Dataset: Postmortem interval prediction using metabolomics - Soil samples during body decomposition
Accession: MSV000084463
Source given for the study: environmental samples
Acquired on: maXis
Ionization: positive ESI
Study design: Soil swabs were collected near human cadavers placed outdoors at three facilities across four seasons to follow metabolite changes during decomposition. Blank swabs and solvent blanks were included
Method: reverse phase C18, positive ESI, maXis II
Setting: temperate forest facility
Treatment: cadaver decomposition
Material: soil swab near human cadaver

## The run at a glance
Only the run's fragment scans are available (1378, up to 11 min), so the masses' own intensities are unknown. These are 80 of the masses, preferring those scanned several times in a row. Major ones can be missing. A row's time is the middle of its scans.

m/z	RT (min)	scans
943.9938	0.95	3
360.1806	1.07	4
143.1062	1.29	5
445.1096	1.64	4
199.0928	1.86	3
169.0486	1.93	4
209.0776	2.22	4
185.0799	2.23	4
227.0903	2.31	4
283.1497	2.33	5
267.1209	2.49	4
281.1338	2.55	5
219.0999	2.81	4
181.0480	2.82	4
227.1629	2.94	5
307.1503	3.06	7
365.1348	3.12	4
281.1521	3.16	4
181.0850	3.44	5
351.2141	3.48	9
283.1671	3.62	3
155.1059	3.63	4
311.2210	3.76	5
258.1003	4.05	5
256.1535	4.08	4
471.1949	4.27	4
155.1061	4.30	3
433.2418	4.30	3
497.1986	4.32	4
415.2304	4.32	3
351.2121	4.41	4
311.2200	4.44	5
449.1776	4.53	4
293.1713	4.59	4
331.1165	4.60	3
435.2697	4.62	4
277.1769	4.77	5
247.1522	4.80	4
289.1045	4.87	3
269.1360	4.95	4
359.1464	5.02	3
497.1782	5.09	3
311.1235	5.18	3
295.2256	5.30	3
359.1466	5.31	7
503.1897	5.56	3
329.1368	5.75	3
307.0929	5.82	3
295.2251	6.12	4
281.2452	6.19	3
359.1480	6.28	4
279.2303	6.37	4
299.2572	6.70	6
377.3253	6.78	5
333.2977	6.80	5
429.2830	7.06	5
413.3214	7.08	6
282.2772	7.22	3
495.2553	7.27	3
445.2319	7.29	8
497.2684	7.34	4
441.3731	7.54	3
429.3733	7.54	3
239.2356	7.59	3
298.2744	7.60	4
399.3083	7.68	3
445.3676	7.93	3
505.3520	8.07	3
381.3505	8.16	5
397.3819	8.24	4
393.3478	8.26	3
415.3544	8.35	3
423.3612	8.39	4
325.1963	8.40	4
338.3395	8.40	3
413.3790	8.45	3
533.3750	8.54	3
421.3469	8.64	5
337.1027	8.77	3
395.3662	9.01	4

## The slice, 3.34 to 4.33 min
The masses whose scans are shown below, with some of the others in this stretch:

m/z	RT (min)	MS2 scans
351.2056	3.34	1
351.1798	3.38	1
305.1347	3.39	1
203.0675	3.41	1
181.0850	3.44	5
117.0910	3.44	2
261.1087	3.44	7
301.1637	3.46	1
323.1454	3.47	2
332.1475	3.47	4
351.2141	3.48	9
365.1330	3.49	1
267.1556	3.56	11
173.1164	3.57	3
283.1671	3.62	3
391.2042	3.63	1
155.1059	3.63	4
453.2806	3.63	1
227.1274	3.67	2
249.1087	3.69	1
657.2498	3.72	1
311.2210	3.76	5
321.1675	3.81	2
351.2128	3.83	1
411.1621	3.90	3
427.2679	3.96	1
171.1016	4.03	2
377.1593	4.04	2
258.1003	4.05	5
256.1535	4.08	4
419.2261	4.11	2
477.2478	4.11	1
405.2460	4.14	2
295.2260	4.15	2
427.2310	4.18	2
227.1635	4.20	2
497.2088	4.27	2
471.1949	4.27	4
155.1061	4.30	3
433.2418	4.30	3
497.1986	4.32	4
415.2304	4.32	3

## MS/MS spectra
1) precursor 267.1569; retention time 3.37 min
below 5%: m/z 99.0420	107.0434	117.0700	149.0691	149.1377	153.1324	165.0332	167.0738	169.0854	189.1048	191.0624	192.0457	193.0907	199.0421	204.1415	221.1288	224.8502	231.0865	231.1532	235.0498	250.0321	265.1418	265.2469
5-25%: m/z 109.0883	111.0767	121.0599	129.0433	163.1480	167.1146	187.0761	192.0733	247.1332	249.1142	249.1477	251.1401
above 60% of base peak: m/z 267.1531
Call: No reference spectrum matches. No formula scored well. Precursor loses H2O to 249.1477. Low-mass fragments fit 149.1377 C5H17N4O+.

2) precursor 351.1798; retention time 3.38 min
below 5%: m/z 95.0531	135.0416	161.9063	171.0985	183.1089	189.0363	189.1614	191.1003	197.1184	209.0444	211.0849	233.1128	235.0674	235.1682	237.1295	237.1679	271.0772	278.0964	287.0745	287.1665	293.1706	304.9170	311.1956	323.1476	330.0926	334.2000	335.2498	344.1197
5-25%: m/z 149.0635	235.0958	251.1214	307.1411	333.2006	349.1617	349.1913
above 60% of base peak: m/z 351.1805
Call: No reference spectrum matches. No formula scored well. Precursor loses C2H4 to 323.1476, CH2O2 + H2O to 287.1665.

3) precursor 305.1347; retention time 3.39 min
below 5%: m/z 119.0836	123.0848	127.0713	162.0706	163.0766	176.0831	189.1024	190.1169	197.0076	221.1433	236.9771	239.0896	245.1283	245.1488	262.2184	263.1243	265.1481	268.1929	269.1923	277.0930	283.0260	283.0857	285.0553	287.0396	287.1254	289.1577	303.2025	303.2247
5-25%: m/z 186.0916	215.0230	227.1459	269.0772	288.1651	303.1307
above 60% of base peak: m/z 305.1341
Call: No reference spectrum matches. No formula scored well. Precursor loses H2O to 287.1254, C2H2O to 263.1243.

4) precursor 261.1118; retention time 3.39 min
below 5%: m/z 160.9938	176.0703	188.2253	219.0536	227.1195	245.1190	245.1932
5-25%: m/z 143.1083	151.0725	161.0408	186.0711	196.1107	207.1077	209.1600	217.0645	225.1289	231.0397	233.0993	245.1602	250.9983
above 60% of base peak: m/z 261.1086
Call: Best ion formula, uncertain: C13H18NaO4+. This ion alone may not settle the call.

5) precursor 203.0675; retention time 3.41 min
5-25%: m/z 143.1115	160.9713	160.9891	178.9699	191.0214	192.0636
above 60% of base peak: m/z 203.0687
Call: The ion is C10H12NaO3+. This ion alone may not settle the call.

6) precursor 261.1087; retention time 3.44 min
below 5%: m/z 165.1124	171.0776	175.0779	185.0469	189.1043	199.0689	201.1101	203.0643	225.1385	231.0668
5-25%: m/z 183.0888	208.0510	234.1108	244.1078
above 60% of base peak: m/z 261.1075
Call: Best ion formula, uncertain: C13H18NaO4+. This ion alone may not settle the call.

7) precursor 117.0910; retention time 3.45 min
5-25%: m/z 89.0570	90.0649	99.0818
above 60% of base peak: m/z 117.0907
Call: The ion is C6H13O2+. A better scan would help confirm this.

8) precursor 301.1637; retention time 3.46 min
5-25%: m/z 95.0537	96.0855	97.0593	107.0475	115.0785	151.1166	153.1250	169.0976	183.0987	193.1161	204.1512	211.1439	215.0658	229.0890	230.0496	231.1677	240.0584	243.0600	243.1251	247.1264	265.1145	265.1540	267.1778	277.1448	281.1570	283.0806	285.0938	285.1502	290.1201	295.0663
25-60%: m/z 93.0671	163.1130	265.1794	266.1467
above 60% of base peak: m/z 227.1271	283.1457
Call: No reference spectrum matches. No formula scored well. Precursor loses HF to 281.1570, H2S to 267.1778.

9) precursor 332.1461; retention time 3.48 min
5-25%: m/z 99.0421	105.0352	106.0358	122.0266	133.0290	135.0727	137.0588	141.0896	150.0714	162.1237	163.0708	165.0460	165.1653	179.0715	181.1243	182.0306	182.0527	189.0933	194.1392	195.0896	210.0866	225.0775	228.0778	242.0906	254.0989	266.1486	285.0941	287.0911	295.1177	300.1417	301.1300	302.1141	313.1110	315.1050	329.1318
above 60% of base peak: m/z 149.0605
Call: Best ion formula, uncertain: C18H22NO5+. A better scan would help confirm this.
Assigned peaks: 287.0911 C16H15O5+; 225.0775 C11H13O5+; 181.1243 C11H17O2+; 179.0715 C10H11O3+; 149.0605 C9H9O2+; 141.0896 C8H13O2+; 137.0588 C8H9O2+; 133.0290 C8H5O2+; 105.0352 C7H5O+; 99.0421 C5H7O2+

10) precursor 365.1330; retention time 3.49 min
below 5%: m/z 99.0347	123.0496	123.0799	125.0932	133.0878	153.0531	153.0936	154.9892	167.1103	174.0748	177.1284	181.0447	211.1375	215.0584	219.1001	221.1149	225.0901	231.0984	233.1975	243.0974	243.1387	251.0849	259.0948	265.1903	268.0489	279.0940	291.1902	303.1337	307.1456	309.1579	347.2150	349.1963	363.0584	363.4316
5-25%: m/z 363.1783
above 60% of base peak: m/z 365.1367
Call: Best ion formula, uncertain: C20H22NaO5+. This ion alone may not settle the call.

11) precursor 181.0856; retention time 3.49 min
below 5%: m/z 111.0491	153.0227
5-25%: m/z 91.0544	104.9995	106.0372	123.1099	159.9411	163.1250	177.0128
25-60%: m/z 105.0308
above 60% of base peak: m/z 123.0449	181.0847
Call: Ion C10H13O3+, likely [M+H]+ of C10H12O3; structure open.

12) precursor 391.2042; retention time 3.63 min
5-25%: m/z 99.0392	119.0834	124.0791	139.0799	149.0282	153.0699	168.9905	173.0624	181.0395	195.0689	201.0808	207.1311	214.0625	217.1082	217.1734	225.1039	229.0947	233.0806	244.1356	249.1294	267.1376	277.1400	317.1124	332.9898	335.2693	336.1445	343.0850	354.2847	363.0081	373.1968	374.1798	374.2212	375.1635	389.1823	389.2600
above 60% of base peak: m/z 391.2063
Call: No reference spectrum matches. No formula scored well. Precursor loses NH3 to 374.1798, H2O to 373.1968.

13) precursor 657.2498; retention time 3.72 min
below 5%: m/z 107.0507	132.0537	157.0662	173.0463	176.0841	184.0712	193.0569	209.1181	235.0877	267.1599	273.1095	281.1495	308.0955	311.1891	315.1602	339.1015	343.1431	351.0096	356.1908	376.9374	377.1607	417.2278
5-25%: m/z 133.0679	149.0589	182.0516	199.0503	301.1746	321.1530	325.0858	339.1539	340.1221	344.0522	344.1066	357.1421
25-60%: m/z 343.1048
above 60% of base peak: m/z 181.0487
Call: Best ion formula, uncertain: C34H41O13+.
Assigned peaks: 417.2278 C24H33O6+; 357.1421 C13H25O11+; 343.1048 C15H19O9+; 339.1015 C23H15O3+; 325.0858 C22H13O3+; 321.1530 C14H25O8+; 315.1602 C19H23O4+; 181.0487 C9H9O4+; 173.0463 C7H9O5+; 149.0589 C9H9O2+

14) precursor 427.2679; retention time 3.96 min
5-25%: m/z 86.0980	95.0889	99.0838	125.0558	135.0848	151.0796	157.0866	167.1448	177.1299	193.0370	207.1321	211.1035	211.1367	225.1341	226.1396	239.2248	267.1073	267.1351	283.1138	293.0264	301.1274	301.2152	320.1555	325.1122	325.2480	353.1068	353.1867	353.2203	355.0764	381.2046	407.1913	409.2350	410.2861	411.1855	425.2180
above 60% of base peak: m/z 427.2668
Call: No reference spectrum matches. No formula scored well. Low-mass fragments fit 167.1448 C11H19O+, 86.0980 C5H12N+. Possible markers: 86.0980 (leucine or isoleucine immonium).

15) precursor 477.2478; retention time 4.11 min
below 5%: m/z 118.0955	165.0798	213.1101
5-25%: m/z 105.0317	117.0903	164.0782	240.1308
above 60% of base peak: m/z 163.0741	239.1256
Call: The ion is C26H37O8+.
Assigned peaks: 239.1256 C13H19O4+; 163.0741 C10H11O2+; 117.0903 C6H13O2+; 105.0317 C7H5O+

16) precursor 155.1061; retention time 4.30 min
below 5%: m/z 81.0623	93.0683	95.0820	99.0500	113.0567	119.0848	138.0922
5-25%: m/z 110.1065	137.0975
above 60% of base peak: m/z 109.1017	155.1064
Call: Ion C9H15O2+, likely [M+H]+ of C9H14O2; structure open.
Ranked candidates for C9H14O2 [M+H]+: 2-nonen-4-olide, CCCCCC1C=CC(=O)O1 (0.43); 2-butan-2-yl-2,3-dihydropyran-6-one, CCC(C)C1CC=CC(=O)O1 (0.05); 2-butyl-3-methyl-2H-furan-5-one, CCCCC1OC(=O)C=C1C (0.03); none of these (0.49)
Assigned peaks: 155.1064 C9H15O2+ precursor; 137.0975 C9H13O+; 109.1017 C8H13+

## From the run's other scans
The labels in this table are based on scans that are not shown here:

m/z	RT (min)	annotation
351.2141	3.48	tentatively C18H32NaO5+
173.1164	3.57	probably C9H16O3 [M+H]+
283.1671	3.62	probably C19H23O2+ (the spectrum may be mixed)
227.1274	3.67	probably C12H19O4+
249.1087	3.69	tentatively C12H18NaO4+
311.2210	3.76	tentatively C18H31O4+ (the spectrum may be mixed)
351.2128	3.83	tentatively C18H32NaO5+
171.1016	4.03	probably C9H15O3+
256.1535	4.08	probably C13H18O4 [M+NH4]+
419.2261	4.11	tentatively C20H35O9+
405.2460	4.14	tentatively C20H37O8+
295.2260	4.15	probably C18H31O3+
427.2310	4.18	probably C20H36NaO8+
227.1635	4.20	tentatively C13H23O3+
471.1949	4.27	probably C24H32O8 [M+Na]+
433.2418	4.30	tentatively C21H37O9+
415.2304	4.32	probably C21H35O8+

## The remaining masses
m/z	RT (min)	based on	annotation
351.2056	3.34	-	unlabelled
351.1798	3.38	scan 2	unlabelled
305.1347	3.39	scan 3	unlabelled
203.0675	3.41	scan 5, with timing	probably [M+Na]+ of the molecule that gives 181.0850 (C10H12O3)
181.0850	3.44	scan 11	probably C10H12O3 [M+H]+
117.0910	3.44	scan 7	probably C6H13O2+
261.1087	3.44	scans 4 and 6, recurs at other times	tentatively C13H18NaO4+ (perhaps background, or a peak's tail)
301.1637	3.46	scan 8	unlabelled
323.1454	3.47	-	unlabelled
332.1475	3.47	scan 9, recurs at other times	tentatively C18H22NO5+ (perhaps background, or a peak's tail)
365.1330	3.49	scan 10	tentatively C20H22NaO5+
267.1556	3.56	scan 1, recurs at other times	unlabelled (perhaps background, or a peak's tail)
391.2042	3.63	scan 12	unlabelled
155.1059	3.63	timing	probably [M+H-H2O]+ of the molecule that gives 173.1164 (C9H16O3)
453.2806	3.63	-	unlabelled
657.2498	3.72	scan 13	tentatively C34H41O13+
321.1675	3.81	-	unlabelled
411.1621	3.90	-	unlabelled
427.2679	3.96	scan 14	unlabelled
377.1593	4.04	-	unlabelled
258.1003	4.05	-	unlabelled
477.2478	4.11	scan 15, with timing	probably [2M+H]+ of the molecule that gives 256.1535 (C13H18O4)
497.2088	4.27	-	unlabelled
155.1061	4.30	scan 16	probably C9H14O2 [M+H]+
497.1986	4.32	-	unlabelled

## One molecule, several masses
- At 3.44 min, 2 masses probably come from one molecule, C10H12O3: 181.0850 [M+H]+ and 203.0675 [M+Na]+.
- At 3.57 min, 2 masses probably come from one molecule, C9H16O3: 173.1164 [M+H]+ and 155.1059 [M+H-H2O]+.
- At 4.08 min, 2 masses probably come from one molecule, C13H18O4: 256.1535 [M+NH4]+ and 477.2478 [2M+H]+.